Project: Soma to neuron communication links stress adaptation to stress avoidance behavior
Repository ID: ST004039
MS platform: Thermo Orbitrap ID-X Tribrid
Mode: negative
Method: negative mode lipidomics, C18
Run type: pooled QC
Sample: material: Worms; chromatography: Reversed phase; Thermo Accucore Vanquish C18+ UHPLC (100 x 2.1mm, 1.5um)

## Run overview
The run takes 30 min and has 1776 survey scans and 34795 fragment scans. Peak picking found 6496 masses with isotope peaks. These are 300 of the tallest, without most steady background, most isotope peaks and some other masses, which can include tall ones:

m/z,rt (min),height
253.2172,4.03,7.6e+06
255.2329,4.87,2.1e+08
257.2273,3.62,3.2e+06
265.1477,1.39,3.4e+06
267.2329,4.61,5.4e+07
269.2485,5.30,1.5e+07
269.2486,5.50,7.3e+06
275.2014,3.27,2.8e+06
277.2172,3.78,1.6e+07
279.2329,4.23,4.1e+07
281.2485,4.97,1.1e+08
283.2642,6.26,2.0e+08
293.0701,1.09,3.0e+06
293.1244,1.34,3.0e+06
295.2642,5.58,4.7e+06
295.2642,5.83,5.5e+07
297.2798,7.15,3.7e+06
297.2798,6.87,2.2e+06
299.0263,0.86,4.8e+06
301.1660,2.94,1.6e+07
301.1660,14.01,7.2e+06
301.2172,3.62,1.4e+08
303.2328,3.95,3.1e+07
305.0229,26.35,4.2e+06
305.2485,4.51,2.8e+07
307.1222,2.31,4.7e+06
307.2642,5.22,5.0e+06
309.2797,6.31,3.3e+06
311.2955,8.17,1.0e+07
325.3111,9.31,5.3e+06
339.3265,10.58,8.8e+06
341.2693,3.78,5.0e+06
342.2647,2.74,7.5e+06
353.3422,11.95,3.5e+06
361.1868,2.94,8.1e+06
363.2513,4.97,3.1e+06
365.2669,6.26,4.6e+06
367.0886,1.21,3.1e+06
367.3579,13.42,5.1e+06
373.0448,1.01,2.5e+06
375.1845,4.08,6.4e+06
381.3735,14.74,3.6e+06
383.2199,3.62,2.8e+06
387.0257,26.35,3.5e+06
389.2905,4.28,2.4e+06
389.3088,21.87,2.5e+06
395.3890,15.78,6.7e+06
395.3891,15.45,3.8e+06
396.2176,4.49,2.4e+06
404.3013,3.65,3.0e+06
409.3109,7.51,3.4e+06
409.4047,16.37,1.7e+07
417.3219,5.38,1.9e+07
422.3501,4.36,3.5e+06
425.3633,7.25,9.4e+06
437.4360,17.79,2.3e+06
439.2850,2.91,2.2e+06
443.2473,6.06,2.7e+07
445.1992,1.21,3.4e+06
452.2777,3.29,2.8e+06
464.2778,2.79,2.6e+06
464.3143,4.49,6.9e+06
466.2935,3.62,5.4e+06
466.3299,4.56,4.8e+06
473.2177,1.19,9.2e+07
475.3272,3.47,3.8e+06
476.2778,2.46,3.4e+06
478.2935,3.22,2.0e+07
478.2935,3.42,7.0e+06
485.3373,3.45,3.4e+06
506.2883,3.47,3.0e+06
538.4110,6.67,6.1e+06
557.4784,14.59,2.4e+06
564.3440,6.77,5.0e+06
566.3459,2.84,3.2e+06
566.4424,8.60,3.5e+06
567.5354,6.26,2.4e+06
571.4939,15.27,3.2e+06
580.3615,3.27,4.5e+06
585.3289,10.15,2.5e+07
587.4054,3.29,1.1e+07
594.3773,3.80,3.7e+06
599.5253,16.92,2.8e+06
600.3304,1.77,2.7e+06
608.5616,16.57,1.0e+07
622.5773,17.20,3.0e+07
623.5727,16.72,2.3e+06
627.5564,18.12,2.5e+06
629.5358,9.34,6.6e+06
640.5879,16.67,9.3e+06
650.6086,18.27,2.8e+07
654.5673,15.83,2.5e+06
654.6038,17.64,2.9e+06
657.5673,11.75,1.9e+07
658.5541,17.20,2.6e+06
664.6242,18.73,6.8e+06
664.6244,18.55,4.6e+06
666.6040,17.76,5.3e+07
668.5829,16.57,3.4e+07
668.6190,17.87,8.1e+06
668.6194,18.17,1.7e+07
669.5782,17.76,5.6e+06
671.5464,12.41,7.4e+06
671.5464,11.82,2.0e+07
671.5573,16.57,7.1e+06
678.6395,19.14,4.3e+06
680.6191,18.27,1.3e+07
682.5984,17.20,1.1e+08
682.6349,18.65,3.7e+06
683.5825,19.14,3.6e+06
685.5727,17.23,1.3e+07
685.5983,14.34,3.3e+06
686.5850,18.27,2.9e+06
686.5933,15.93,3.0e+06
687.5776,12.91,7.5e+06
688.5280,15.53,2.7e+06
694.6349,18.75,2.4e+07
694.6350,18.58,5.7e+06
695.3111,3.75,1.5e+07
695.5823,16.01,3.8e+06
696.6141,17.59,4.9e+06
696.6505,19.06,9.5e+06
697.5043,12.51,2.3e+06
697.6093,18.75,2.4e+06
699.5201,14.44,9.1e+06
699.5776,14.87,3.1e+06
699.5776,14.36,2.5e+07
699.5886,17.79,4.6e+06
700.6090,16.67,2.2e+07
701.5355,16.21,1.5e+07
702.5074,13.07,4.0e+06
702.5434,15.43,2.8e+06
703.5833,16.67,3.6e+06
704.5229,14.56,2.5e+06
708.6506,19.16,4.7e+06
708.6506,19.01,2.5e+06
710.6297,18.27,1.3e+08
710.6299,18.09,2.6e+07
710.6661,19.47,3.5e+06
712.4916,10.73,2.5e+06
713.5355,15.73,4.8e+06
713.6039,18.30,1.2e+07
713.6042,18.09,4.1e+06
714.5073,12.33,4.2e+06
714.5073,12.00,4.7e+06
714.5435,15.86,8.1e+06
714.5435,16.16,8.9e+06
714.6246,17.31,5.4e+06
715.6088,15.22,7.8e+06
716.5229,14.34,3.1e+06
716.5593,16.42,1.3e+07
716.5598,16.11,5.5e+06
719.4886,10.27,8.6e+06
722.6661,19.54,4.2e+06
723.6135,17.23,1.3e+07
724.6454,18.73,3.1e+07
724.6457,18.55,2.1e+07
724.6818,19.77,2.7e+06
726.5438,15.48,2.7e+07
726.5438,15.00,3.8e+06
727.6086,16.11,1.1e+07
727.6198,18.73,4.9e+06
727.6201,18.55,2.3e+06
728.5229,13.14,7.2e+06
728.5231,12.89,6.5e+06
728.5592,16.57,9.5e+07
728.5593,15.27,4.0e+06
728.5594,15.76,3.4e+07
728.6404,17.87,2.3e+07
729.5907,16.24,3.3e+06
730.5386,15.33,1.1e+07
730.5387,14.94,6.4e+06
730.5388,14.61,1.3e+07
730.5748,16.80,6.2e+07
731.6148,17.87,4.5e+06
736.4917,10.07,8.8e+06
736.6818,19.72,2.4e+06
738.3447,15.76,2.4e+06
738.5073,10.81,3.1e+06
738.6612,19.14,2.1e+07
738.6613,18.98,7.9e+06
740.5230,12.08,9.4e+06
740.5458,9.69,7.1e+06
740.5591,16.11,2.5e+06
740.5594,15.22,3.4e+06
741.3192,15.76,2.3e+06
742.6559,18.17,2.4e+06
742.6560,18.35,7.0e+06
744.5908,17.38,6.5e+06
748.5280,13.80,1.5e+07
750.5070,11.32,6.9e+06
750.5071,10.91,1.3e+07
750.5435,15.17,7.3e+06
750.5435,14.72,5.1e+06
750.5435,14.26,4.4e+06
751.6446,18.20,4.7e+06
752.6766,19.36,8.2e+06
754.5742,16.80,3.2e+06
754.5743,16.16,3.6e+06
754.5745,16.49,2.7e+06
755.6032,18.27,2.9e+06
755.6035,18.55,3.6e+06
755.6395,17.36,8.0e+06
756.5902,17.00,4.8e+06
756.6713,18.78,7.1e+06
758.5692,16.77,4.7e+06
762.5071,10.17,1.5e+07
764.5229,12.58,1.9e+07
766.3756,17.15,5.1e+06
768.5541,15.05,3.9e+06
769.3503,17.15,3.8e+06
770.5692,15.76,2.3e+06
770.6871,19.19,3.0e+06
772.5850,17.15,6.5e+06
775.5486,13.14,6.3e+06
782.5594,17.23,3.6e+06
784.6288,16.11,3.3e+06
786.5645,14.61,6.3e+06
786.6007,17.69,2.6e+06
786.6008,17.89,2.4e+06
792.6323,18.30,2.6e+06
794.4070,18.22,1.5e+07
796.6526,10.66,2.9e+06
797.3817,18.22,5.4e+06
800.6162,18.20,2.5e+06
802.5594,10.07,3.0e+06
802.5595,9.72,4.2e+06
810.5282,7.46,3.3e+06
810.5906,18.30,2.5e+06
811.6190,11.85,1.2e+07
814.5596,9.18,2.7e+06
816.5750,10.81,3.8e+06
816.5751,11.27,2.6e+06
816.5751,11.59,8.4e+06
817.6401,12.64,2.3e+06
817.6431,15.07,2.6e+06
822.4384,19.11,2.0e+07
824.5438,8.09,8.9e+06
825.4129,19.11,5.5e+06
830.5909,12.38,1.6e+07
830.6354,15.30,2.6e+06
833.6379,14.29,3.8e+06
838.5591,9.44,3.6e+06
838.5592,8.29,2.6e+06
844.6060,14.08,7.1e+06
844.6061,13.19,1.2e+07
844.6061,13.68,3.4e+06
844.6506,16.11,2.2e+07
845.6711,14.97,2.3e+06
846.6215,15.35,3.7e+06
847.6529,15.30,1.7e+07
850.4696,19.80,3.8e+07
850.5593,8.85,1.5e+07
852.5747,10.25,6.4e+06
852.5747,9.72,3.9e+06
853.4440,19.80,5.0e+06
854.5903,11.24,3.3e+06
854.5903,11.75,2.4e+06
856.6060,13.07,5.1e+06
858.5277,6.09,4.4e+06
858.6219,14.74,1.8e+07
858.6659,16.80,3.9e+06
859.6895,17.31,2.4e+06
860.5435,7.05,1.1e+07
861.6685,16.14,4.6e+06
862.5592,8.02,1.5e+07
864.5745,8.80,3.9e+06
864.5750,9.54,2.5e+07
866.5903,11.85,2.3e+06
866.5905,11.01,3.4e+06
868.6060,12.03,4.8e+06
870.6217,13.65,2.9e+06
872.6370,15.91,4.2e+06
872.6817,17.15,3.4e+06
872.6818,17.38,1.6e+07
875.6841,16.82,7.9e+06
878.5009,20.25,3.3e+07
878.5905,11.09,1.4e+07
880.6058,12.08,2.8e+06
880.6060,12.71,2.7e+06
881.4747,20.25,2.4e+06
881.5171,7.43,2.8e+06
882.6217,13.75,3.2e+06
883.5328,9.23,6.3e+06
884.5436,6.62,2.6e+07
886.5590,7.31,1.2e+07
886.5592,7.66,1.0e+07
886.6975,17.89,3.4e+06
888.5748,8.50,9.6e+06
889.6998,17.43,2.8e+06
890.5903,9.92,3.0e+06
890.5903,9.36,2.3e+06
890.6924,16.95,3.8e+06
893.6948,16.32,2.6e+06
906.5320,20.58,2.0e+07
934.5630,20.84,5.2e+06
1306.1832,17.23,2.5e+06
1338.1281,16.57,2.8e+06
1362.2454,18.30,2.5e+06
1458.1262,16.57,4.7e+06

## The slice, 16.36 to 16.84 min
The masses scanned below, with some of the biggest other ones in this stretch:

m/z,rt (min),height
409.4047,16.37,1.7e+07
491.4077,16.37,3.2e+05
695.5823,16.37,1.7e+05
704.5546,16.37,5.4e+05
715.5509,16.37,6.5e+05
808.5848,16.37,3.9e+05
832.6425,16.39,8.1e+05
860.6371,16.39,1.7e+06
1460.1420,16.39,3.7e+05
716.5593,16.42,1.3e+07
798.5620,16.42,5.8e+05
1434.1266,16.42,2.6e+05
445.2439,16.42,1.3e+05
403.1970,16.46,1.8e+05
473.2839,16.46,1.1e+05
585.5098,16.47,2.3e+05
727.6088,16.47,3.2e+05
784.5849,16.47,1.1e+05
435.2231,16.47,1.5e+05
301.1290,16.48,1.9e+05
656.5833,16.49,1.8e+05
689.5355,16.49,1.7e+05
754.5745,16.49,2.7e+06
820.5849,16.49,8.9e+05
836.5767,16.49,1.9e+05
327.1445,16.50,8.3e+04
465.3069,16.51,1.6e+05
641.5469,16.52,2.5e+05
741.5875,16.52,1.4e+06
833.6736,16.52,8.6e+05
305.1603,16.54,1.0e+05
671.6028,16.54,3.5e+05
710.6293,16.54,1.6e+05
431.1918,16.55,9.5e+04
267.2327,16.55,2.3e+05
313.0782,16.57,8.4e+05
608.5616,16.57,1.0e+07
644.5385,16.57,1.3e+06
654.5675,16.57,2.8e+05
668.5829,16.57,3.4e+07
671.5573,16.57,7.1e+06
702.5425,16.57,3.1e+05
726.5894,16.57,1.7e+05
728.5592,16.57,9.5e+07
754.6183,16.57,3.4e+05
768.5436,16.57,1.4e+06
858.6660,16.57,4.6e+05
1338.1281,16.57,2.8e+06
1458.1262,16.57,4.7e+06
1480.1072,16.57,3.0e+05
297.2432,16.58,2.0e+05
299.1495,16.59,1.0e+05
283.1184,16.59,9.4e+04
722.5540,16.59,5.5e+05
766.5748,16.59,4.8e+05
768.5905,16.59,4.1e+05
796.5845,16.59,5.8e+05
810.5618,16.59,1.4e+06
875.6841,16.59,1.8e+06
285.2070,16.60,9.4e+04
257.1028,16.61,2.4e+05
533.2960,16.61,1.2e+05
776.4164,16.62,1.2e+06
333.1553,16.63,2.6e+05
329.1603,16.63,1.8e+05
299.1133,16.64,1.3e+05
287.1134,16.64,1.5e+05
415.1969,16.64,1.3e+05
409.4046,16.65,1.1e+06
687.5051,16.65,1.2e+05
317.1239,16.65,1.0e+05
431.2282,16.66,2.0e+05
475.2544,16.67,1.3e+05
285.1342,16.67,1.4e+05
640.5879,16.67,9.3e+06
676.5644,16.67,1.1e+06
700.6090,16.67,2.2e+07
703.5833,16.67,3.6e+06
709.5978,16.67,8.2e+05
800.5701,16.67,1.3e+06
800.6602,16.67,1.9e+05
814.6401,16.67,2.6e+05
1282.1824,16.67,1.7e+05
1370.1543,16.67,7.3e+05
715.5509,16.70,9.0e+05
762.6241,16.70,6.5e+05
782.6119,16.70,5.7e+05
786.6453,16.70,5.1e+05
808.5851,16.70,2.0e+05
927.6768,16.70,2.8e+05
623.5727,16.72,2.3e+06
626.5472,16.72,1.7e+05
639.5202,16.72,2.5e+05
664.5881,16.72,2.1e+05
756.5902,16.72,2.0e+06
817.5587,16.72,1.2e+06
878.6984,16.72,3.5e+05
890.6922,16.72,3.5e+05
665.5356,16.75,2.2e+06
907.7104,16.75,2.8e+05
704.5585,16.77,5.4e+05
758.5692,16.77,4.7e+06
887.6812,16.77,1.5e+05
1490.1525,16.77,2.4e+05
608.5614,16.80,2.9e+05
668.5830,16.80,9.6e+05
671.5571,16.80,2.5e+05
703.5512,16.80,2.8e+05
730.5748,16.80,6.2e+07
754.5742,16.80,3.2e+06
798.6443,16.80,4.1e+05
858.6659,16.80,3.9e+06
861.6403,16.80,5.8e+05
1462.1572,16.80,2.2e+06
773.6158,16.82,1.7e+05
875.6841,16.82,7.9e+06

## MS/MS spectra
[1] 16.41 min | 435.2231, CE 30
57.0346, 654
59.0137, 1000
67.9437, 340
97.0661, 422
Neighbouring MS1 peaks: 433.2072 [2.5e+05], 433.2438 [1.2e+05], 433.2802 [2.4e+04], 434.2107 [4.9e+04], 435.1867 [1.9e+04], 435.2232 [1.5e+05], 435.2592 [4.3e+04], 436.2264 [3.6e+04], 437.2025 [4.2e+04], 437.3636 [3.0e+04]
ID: Ion formula C20H35O10-; adduct and structure open. Confidence 0.90.
Fragment ions: 97.0661: C6H9O-; 59.0137: C2H3O2-; 57.0346: C3H5O-

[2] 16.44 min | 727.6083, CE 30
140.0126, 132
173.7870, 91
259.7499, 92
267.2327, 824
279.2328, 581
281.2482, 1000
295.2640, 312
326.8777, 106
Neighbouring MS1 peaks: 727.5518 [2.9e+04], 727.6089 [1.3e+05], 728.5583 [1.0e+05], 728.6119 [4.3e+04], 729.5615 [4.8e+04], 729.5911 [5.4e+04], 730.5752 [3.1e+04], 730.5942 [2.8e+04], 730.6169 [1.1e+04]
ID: The ion is best explained as C43H83O8-.
Fragment ions: 295.2640: C19H35O2-; 281.2482: C18H33O2-; 279.2328: C18H31O2-; 267.2327: C17H31O2-

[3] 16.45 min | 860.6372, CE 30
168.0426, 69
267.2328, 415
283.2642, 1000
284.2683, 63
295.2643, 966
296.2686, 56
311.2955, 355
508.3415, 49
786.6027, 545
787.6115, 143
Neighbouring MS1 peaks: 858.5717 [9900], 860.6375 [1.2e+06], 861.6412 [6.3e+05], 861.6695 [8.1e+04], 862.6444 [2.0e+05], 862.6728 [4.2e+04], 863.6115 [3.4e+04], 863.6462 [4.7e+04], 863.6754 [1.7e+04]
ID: PC 37:1, C45H88NO8P, [M+CH3COO]-; phosphatidylcholine by its class-specific fragments. Sum composition; the individual chains are not resolved.
Fragment ions: 786.6027: C44H85NO8P- (loss of C3H6O2); 508.3415: C25H51NO7P-; 311.2955: C20H39O2-; 295.2643: C19H35O2-; 283.2642: C18H35O2-; 267.2328: C17H31O2-; 168.0426: C4H11NO4P-

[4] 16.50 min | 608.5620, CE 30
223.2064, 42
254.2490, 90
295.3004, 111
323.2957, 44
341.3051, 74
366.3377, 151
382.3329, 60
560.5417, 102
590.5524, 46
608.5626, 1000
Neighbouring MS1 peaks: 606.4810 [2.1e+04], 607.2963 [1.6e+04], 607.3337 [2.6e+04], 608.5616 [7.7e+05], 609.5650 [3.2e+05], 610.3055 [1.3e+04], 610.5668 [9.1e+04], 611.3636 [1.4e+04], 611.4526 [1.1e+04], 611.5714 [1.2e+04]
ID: Ion formula C38H74NO4-; adduct and structure open. Confidence 1.00.
Fragment ions: 608.5626: C38H74NO4- precursor; 590.5524: C38H72NO3- (loss of H2O); 560.5417: C37H70NO2- (loss of CH4O2); 382.3329: C23H44NO3-; 366.3377: C23H44NO2-; 341.3051: C21H41O3-; 323.2957: C21H39O2-; 295.3004: C20H39O-; 254.2490: C16H32NO-; 223.2064: C15H27O-

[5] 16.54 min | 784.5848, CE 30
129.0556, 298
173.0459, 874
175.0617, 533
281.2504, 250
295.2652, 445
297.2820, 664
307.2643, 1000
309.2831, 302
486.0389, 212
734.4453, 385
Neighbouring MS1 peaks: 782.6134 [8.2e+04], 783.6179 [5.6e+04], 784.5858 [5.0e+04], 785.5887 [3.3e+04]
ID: C44H83NO8P-; most likely C44H84NO8P as [M-H]-. No structure assigned. Confidence 1.00. Class: Glycerophospholipids.
Fragment ions: 307.2643: C20H35O2-; 295.2652: C19H35O2-; 175.0617: C7H11O5-; 173.0459: C7H9O5-; 129.0556: C6H9O3-

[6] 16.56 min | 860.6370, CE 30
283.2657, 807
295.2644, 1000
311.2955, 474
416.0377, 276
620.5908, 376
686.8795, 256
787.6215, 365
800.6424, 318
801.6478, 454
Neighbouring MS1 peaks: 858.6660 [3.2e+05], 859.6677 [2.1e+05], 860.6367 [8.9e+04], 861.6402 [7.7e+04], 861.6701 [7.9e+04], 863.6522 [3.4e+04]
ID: A weak lead: PC 38:1, C46H90NO8P, [M+HCOO]-. Confidence 0.69.
Fragment ions: 787.6215: C45H88O8P- (loss of C2H3NO2); 311.2955: C20H39O2-; 295.2644: C19H35O2-

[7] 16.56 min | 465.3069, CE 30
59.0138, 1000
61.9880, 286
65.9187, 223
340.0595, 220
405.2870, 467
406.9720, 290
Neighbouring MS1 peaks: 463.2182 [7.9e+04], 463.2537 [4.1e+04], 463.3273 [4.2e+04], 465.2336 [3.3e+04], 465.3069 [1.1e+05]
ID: Precursor loses C2H4O2 to 405.2870. Formula: undetermined. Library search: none.

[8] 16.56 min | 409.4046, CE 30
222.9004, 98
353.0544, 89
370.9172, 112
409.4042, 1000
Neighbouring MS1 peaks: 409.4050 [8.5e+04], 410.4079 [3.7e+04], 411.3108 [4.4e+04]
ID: Ion formula C27H53O2-; adduct and structure open. A better scan would help confirm this.

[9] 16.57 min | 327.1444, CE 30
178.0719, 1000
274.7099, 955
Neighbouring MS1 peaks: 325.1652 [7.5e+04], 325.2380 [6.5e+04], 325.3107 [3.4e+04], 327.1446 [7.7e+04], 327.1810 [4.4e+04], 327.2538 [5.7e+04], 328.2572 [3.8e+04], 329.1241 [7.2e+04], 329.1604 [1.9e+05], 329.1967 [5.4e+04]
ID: Tentative composition C16H23O7-. A better scan would help confirm this. The spectrum may be mixed.

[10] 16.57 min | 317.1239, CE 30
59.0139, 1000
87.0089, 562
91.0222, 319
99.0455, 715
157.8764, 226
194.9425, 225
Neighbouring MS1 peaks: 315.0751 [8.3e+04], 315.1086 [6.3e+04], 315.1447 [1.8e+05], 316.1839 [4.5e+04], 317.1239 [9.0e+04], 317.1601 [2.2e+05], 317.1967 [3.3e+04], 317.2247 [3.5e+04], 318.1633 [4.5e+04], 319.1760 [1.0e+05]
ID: Ion formula C14H21O8-; adduct and structure open. A better scan would help confirm this. Confidence 0.93. The spectrum may be mixed.
Fragment ions: 99.0455: C5H7O2-; 87.0089: C3H3O3-; 59.0139: C2H3O2-

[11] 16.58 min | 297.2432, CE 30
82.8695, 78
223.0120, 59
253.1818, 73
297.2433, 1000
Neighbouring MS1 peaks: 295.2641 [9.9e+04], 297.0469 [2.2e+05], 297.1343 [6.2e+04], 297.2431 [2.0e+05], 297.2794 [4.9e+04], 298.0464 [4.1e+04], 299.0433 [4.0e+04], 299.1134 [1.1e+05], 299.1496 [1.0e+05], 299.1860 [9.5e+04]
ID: Tentative composition C18H33O3-. The spectrum may be mixed.

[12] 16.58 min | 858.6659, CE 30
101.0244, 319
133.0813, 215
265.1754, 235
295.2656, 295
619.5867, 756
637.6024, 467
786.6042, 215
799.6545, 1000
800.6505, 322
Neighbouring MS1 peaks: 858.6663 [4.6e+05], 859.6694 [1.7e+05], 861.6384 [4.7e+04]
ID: Ion formula C48H92NO11-; adduct and structure open. A better scan would help confirm this.

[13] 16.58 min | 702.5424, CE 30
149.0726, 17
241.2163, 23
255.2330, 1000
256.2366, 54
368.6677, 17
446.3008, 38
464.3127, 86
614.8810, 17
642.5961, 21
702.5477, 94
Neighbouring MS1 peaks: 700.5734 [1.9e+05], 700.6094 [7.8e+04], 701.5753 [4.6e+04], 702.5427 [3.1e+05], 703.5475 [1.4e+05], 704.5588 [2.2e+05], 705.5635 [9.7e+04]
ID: C39H77NO7P-; most likely C39H78NO7P as [M-H]-. No structure assigned. Confidence 0.97.
Fragment ions: 702.5477: C39H77NO7P- precursor; 255.2330: C16H31O2-

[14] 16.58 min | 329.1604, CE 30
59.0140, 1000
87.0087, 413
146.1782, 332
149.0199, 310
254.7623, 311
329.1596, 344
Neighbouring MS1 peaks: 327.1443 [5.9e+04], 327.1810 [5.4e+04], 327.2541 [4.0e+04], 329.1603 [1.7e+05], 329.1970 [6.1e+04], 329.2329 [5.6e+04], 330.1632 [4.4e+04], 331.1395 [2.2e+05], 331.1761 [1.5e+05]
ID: Tentative composition C16H25O7-. Confidence 0.64.
Fragment ions: 329.1596: C16H25O7- precursor; 87.0087: C3H3O3-; 59.0140: C2H3O2-

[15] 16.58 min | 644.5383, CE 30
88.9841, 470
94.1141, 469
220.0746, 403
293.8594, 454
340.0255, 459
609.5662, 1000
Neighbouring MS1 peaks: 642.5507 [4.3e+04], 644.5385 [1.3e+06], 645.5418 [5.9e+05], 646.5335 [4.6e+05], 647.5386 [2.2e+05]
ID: Elutes with scan 4, and the two masses fit one molecule, C38H75NO4, as [M-H]- there and [M+Cl]- here. That would make the ion C38H75ClNO4-.

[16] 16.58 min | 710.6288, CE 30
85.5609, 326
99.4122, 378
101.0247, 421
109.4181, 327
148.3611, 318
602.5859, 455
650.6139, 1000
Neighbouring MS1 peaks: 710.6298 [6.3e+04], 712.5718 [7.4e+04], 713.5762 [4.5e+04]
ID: Tentative composition C43H84NO6-.

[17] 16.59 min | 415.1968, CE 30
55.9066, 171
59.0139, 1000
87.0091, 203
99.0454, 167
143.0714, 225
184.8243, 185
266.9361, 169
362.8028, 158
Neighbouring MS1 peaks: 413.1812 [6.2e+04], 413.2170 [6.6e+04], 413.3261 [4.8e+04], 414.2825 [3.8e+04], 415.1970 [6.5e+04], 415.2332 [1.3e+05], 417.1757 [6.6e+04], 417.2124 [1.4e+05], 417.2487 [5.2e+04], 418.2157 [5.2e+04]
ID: Tentative composition C20H31O9-. Confidence 0.71. The spectrum may be mixed.
Fragment ions: 143.0714: C7H11O3-; 99.0454: C5H7O2-; 87.0091: C3H3O3-; 59.0139: C2H3O2-

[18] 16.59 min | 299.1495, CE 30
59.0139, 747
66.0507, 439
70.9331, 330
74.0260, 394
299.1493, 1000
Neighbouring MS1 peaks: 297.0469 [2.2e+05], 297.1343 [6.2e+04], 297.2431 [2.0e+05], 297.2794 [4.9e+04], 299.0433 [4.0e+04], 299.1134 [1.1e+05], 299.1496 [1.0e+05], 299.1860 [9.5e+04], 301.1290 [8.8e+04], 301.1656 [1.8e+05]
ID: Tentative composition C15H23O6-. A better scan would help confirm this. The spectrum may be mixed.

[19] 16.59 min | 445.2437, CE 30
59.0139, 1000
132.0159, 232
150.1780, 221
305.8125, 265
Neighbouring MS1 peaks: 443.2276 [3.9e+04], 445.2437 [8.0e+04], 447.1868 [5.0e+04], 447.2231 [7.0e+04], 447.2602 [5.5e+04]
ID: Tentative composition C22H37O9-. A better scan would help confirm this. Confidence 0.89.
Fragment ions: 59.0139: C2H3O2-

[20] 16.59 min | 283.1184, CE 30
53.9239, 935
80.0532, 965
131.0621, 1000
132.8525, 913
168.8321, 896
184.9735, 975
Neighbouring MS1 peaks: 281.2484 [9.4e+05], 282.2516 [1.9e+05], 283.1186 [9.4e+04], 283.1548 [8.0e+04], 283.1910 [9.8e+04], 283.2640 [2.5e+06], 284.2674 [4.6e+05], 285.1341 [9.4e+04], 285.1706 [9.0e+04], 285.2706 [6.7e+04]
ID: Ion formula C14H19O6-; adduct and structure open. A better scan would help confirm this. The spectrum may be mixed.

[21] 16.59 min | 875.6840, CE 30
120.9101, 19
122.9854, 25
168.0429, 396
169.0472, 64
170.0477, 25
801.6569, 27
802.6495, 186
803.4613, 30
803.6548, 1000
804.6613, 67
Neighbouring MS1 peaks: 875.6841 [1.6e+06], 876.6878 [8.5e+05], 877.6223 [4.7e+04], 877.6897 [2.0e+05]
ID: A weak lead: SM 41:1;O3, C46H93N2O7P, [M+CH3COO]-. Confidence 0.64.
Fragment ions: 803.6548: C46H92O8P- (loss of C2H4N2O); 168.0429: C4H11NO4P-

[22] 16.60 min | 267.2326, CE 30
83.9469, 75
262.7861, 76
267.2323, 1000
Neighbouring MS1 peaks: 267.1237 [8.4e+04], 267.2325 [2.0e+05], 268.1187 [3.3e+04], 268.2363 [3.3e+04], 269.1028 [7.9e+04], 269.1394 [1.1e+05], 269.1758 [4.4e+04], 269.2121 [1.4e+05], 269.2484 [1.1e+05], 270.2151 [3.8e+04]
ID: Ion formula C17H31O2-; adduct and structure open. May be an in-source fragment.

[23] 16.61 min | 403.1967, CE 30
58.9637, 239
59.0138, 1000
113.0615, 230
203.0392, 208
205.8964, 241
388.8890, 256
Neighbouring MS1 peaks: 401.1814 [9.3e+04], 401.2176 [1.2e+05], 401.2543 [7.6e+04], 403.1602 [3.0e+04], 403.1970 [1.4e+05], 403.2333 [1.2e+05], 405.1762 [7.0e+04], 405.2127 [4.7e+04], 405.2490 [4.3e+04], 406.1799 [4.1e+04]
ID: Ion formula C19H31O9-; adduct and structure open. A better scan would help confirm this. Confidence 0.97. The spectrum may be mixed.
Fragment ions: 113.0615: C6H9O2-; 59.0138: C2H3O2-

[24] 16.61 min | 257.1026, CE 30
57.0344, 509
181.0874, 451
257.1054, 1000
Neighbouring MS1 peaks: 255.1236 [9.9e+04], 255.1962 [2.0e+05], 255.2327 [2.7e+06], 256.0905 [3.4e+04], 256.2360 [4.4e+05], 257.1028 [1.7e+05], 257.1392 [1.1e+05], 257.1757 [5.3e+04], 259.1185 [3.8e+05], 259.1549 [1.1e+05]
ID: Ion formula C12H17O6-; adduct and structure open. A better scan would help confirm this. Confidence 0.97.
Fragment ions: 257.1054: C12H17O6- precursor; 181.0874: C10H13O3- (loss of C2H4O3); 57.0344: C3H5O-

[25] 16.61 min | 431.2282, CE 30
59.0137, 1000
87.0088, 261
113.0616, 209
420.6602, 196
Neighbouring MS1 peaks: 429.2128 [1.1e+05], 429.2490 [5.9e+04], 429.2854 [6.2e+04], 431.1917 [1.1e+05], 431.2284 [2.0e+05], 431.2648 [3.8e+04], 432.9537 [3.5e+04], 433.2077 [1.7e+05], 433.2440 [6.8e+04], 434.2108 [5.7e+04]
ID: Tentative composition C21H35O9-. Confidence 0.75.
Fragment ions: 113.0616: C6H9O2-; 87.0088: C3H3O3-; 59.0137: C2H3O2-

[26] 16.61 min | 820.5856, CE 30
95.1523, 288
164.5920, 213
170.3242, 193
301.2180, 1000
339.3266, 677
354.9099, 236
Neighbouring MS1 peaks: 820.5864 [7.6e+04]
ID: Likely the lipid PE 42:5 (C47H84NO8P, [M-H]-). Confidence 0.72.
Fragment ions: 339.3266: C22H43O2-; 301.2180: C20H29O2-

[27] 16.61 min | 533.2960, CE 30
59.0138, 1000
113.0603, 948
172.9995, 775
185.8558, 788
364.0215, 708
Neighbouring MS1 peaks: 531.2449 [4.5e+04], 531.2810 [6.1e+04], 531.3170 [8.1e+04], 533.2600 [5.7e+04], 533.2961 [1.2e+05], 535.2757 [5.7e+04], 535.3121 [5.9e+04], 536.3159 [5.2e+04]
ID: Tentative composition C26H45O11-. Some main peaks are unassigned, so the spectrum may be mixed.

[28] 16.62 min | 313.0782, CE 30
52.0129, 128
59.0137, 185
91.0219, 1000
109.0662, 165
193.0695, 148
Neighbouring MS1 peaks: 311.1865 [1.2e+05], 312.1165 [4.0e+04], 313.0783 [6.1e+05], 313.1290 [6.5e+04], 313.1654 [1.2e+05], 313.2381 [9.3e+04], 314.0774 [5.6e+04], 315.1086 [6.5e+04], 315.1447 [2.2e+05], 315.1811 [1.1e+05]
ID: Candidate ion formulas, none certain: C11H21O6S2-, score 0.28. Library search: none.

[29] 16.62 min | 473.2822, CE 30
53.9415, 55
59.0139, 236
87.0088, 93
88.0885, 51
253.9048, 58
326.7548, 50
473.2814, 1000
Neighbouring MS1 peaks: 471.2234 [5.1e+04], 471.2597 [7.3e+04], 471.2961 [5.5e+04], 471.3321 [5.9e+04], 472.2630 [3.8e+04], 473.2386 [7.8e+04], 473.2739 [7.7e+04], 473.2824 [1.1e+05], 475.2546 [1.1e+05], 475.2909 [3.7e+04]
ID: Candidate ion formulas, none certain: C28H42O4P-, score 0.10. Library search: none. The spectrum may be mixed.

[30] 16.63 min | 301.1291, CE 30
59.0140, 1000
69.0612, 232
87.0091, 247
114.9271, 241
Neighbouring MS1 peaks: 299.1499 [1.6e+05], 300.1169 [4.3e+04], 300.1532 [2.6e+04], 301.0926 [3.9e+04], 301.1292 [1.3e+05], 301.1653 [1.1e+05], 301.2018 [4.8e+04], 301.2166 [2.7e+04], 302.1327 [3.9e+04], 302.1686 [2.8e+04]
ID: Tentative composition C14H21O7-. Confidence 0.88. The spectrum may be mixed.
Fragment ions: 87.0091: C3H3O3-; 59.0140: C2H3O2-

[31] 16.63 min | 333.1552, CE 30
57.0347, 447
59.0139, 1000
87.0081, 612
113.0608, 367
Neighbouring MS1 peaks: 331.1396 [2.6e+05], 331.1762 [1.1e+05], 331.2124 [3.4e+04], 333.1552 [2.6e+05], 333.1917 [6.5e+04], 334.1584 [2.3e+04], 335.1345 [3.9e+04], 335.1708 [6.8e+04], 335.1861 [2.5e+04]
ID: Tentative composition C15H25O8-. A better scan would help confirm this. Confidence 0.89.
Fragment ions: 113.0608: C6H9O2-; 87.0081: C3H3O3-; 59.0139: C2H3O2-; 57.0347: C3H5O-

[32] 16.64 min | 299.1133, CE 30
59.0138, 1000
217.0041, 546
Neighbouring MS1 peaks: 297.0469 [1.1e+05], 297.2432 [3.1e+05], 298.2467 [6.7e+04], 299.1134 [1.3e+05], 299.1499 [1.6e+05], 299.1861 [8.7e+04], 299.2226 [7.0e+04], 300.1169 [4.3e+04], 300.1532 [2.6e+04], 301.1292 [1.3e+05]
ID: Tentative composition C14H19O7-. A better scan would help confirm this. Confidence 0.82. The spectrum may be mixed.
Fragment ions: 59.0138: C2H3O2-

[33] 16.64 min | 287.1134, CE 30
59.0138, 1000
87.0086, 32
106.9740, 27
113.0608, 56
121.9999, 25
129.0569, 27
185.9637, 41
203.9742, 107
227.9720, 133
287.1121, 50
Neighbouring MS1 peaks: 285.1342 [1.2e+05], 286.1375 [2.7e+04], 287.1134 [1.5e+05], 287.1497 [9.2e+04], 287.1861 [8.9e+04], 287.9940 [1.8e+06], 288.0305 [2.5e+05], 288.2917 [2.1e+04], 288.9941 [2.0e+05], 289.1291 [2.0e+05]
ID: Tentative composition C13H19O7-. Confidence 0.56. The spectrum may be mixed.
Fragment ions: 287.1121: C13H19O7- precursor; 113.0608: C6H9O2-; 59.0138: C2H3O2-

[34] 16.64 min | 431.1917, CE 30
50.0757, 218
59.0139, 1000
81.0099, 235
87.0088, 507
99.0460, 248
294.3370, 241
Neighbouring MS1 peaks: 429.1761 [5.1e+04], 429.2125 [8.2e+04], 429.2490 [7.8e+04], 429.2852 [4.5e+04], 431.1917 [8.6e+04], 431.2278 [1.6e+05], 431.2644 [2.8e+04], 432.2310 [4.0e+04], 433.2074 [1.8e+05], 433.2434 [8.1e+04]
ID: Ion formula C20H31O10-; adduct and structure open. A better scan would help confirm this. Confidence 0.93. The spectrum may be mixed.
Fragment ions: 99.0460: C5H7O2-; 87.0088: C3H3O3-; 59.0139: C2H3O2-

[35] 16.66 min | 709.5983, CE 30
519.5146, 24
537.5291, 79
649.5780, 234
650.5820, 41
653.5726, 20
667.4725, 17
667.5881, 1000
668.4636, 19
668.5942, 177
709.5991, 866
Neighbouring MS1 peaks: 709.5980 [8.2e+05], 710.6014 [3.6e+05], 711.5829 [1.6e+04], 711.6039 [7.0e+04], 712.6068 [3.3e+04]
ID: Ion formula C43H81O7-; adduct and structure open. Confidence 0.98.
Fragment ions: 709.5991: C43H81O7- precursor; 667.5881: C41H79O6- (loss of C2H2O); 649.5780: C41H77O5- (loss of C2H4O2)

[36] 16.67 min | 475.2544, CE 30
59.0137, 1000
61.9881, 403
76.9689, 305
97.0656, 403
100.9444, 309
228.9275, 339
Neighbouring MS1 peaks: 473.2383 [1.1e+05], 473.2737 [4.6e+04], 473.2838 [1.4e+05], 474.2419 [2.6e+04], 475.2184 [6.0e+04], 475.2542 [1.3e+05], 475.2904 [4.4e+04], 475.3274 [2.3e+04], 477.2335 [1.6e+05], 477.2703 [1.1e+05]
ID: Tentative composition C23H39O10-. A better scan would help confirm this. Confidence 0.83. The spectrum may be mixed.
Fragment ions: 97.0656: C6H9O-; 59.0137: C2H3O2-

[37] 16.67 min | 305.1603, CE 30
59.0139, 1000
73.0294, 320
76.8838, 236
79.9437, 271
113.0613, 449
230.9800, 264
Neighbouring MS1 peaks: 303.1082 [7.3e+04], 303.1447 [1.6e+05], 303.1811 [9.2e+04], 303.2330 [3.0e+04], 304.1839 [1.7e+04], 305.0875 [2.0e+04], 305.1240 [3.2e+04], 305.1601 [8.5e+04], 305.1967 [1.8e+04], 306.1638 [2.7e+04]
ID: Ion formula C14H25O7-; adduct and structure open. A better scan would help confirm this. Confidence 0.95.
Fragment ions: 113.0613: C6H9O2-; 73.0294: C3H5O2-; 59.0139: C2H3O2-

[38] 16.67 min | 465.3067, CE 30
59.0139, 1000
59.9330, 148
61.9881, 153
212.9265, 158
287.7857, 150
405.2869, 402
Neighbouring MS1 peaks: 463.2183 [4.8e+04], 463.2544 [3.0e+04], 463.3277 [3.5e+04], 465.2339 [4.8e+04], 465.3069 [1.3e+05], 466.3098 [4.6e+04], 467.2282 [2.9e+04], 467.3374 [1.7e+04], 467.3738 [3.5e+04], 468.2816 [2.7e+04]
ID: Precursor loses C2H4O2 to 405.2869. Candidate ion formulas, none certain: C23H45O9-, score 0.69. If C23H45O9-: fragment formulas: 405.2869 C21H41O7-, 59.0139 C2H3O2-. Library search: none.

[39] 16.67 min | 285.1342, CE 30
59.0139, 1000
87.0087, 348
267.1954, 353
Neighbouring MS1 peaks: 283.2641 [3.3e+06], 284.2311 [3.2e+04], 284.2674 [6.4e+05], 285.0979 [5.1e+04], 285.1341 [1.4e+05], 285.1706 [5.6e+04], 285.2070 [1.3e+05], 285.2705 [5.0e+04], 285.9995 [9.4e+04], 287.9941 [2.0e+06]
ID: Tentative composition C14H21O6-. A better scan would help confirm this. Confidence 0.90. The spectrum may be mixed.
Fragment ions: 87.0087: C3H3O3-; 59.0139: C2H3O2-

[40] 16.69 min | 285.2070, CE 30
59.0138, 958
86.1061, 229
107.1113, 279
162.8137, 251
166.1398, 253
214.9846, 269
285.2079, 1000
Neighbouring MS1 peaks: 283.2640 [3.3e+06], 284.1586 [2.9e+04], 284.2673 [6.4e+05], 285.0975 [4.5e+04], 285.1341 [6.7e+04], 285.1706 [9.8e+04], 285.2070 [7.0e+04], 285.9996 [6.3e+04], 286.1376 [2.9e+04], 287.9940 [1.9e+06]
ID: Tentative composition C16H29O4-. The spectrum may be mixed.

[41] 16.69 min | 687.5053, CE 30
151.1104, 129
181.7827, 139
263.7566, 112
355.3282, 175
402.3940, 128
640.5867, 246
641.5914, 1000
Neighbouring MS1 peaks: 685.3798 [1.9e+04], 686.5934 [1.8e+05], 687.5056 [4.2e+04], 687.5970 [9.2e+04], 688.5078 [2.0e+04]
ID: Reads as inorganic or metal-containing ion. Confidence 0.65. The spectrum may be mixed.

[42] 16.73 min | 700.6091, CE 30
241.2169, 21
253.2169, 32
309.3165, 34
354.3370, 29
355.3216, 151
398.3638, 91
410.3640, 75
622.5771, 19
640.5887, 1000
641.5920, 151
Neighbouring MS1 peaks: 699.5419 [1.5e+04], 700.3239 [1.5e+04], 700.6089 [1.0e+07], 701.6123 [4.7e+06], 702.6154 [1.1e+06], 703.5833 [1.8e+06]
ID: [M+CH3COO]- of Cer 39:0;O4, C39H79NO5. Confidence 0.96.
Fragment ions: 640.5887: C39H78NO5- (loss of C2H4O2); 410.3640: C25H48NO3-; 398.3638: C24H48NO3-; 355.3216: C22H43O3-

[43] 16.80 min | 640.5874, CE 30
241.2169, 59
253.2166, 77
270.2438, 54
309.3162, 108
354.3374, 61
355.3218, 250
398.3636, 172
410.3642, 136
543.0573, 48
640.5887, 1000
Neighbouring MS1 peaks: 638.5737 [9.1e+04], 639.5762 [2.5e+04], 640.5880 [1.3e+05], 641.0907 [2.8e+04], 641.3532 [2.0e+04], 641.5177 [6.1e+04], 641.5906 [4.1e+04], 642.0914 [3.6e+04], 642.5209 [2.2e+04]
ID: Appears at about the same time as scan 42, and together they fit one molecule, C39H79NO5, as [M+CH3COO]- there and [M-H]- here. That would make the ion C39H78NO5-.
Fragment ions: 640.5887: C39H78NO5- precursor; 410.3642: C25H48NO3-; 398.3636: C24H48NO3-; 355.3218: C22H43O3-; 354.3374: C22H44NO2-; 309.3162: C21H41O-; 270.2438: C16H32NO2-; 253.2166: C16H29O2-; 241.2169: C15H29O2-

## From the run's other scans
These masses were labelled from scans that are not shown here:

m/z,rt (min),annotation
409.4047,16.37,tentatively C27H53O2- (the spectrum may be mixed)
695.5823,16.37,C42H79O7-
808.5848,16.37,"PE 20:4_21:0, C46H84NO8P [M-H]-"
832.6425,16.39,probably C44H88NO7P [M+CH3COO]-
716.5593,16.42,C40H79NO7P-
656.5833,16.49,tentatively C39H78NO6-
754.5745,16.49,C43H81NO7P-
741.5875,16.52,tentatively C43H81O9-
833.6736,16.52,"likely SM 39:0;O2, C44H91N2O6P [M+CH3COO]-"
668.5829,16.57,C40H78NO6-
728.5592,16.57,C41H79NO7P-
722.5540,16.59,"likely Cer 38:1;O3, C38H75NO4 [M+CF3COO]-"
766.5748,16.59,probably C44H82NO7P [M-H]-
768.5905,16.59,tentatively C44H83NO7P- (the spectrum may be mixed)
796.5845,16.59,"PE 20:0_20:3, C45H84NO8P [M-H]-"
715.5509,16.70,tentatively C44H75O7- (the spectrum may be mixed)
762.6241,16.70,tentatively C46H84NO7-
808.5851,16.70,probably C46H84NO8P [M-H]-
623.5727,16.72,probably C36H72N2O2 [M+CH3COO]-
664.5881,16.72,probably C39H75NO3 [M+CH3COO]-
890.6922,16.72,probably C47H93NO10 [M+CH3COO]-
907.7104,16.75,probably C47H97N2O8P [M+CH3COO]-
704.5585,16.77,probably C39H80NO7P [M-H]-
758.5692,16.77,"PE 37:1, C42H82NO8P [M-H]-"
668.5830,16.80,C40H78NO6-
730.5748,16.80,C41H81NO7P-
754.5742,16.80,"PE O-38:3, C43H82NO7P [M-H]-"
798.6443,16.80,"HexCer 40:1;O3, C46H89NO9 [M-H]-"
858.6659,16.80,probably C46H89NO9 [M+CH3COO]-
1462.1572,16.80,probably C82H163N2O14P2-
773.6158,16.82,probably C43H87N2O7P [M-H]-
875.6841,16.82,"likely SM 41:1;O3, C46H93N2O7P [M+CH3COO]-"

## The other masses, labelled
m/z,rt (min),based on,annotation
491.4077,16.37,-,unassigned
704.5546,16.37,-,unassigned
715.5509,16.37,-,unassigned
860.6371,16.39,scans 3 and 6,"PC 37:1, C45H88NO8P [M+CH3COO]-"
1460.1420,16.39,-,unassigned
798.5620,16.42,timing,probably [M-H+CH3COONa]- of the molecule that gives 716.5593 (C40H80NO7P)
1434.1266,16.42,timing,probably [2M-H]- of the molecule that gives 716.5593 (C40H80NO7P)
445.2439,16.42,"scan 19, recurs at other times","tentatively C22H37O9- (perhaps background, or a peak's tail)"
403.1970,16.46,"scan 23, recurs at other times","probably C19H31O9- (the spectrum may be mixed) (perhaps background, or a peak's tail)"
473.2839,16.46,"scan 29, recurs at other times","unassigned (perhaps background, or a peak's tail)"
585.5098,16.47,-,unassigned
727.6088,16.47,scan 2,C43H83O8-
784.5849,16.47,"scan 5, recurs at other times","probably C44H84NO8P [M-H]- (perhaps background, or a peak's tail)"
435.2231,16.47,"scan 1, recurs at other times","C20H35O10- (perhaps background, or a peak's tail)"
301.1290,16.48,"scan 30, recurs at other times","tentatively C14H21O7- (the spectrum may be mixed) (perhaps background, or a peak's tail)"
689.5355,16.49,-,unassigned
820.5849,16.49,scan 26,"likely PE 42:5, C47H84NO8P [M-H]-"
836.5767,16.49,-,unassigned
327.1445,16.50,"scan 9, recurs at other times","tentatively C16H23O7- (the spectrum may be mixed) (perhaps background, or a peak's tail)"
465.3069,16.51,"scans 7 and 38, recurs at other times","unassigned (perhaps background, or a peak's tail)"
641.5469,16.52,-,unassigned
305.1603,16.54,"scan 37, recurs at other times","probably C14H25O7- (perhaps background, or a peak's tail)"
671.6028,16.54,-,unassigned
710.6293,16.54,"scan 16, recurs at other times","tentatively C43H84NO6- (perhaps background, or a peak's tail)"
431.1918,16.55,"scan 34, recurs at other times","probably C20H31O10- (the spectrum may be mixed) (perhaps background, or a peak's tail)"
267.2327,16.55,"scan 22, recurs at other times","probably C17H31O2- (perhaps background, or a peak's tail)"
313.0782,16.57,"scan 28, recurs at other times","unassigned (perhaps background, or a peak's tail)"
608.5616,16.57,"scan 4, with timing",probably [M-H]- of the molecule that gives 722.5540 (likely Cer 38:1;O3)
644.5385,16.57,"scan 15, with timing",probably [M+Cl]- of the molecule that gives 722.5540 (likely Cer 38:1;O3)
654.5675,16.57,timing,probably [M+HCOO]- of the molecule that gives 722.5540 (likely Cer 38:1;O3)
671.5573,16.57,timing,probably [M+NO3]- of the molecule that gives 722.5540 (likely Cer 38:1;O3)
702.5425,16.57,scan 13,probably C39H78NO7P [M-H]-
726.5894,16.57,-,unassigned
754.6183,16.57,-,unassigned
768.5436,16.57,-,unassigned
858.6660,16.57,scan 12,probably C48H92NO11-
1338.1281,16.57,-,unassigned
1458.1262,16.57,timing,probably [2M-H]- of the molecule that gives 728.5592 (C41H80NO7P)
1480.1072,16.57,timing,probably [2M+Na-2H]- of the molecule that gives 728.5592 (C41H80NO7P)
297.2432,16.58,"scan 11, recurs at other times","tentatively C18H33O3- (the spectrum may be mixed) (perhaps background, or a peak's tail)"
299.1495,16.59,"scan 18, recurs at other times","tentatively C15H23O6- (the spectrum may be mixed) (perhaps background, or a peak's tail)"
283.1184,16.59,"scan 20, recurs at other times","probably C14H19O6- (the spectrum may be mixed) (perhaps background, or a peak's tail)"
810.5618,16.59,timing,probably [M-H+CH3COONa]- of the molecule that gives 728.5592 (C41H80NO7P)
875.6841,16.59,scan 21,"tentatively SM 41:1;O3, C46H93N2O7P [M+CH3COO]-"
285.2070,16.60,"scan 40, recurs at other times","tentatively C16H29O4- (the spectrum may be mixed) (perhaps background, or a peak's tail)"
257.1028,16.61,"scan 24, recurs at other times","probably C12H17O6- (perhaps background, or a peak's tail)"
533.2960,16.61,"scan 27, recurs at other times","tentatively C26H45O11- (the spectrum may be mixed) (perhaps background, or a peak's tail)"
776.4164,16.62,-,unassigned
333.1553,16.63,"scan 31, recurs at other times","tentatively C15H25O8- (perhaps background, or a peak's tail)"
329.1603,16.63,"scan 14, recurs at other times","tentatively C16H25O7- (perhaps background, or a peak's tail)"
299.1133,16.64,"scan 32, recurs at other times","tentatively C14H19O7- (the spectrum may be mixed) (perhaps background, or a peak's tail)"
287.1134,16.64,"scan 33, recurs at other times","tentatively C13H19O7- (the spectrum may be mixed) (perhaps background, or a peak's tail)"
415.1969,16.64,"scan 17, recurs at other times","tentatively C20H31O9- (the spectrum may be mixed) (perhaps background, or a peak's tail)"
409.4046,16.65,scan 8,probably C27H53O2-
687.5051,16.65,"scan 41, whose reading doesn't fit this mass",unassigned
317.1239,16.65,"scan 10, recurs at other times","probably C14H21O8- (the spectrum may be mixed) (perhaps background, or a peak's tail)"
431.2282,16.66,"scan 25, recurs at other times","tentatively C21H35O9- (perhaps background, or a peak's tail)"
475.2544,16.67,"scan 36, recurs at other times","tentatively C23H39O10- (the spectrum may be mixed) (perhaps background, or a peak's tail)"
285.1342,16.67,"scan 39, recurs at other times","tentatively C14H21O6- (the spectrum may be mixed) (perhaps background, or a peak's tail)"
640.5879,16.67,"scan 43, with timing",probably [M-H]- of the molecule that gives 700.6090 (Cer 39:0;O4)
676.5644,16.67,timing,probably [M+Cl]- of the molecule that gives 700.6090 (Cer 39:0;O4)
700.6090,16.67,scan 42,"Cer 39:0;O4, C39H79NO5 [M+CH3COO]-"
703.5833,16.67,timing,probably [M+NO3]- of the molecule that gives 700.6090 (Cer 39:0;O4)
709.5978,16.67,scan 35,C43H81O7-
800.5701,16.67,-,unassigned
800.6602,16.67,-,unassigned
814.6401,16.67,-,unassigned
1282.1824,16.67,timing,probably [2M-H]- of the molecule that gives 700.6090 (Cer 39:0;O4)
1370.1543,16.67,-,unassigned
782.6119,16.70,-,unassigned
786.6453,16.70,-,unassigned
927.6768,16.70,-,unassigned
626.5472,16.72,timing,probably [M+NO3]- of the molecule that gives 623.5727 (C36H72N2O2)
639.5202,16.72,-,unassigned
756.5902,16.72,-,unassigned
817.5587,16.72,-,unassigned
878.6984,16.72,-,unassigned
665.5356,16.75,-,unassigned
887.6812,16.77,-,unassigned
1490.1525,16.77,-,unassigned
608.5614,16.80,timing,probably [M-H]- of the molecule that gives 668.5830 (C38H75NO4)
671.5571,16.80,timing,probably [M+NO3]- of the molecule that gives 668.5830 (C38H75NO4)
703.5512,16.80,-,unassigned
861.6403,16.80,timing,probably [M+NO3]- of the molecule that gives 798.6443 (HexCer 40:1;O3)

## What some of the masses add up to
- At 16.42 min, 3 masses probably come from one molecule, C40H80NO7P: 716.5593 [M-H]-, 798.5620 [M-H+CH3COONa]- and 1434.1266 [2M-H]-.
- At 16.57 min, 4 masses probably come from one molecule, C41H80NO7P: 728.5592 [M-H]-, 810.5618 [M-H+CH3COONa]-, 1458.1262 [2M-H]- and 1480.1072 [2M+Na-2H]-.
- At 16.59 min, 5 masses probably come from one molecule, likely Cer 38:1;O3 (C38H75NO4): 722.5540 [M+CF3COO]-, 608.5616 [M-H]-, 654.5675 [M+HCOO]-, 644.5385 [M+Cl]- and 671.5573 [M+NO3]-.
- At 16.67 min, 5 masses probably come from one molecule, Cer 39:0;O4 (C39H79NO5): 700.6090 [M+CH3COO]-, 640.5879 [M-H]-, 676.5644 [M+Cl]-, 703.5833 [M+NO3]- and 1282.1824 [2M-H]-.
- At 16.72 min, 2 masses probably come from one molecule, C36H72N2O2: 623.5727 [M+CH3COO]- and 626.5472 [M+NO3]-.
- At 16.80 min, 2 masses probably come from one molecule, HexCer 40:1;O3 (C46H89NO9): 798.6443 [M-H]- and 861.6403 [M+NO3]-.
- At 16.80 min, 3 masses probably come from one molecule, C38H75NO4: 668.5830 [M+CH3COO]-, 608.5614 [M-H]- and 671.5571 [M+NO3]-.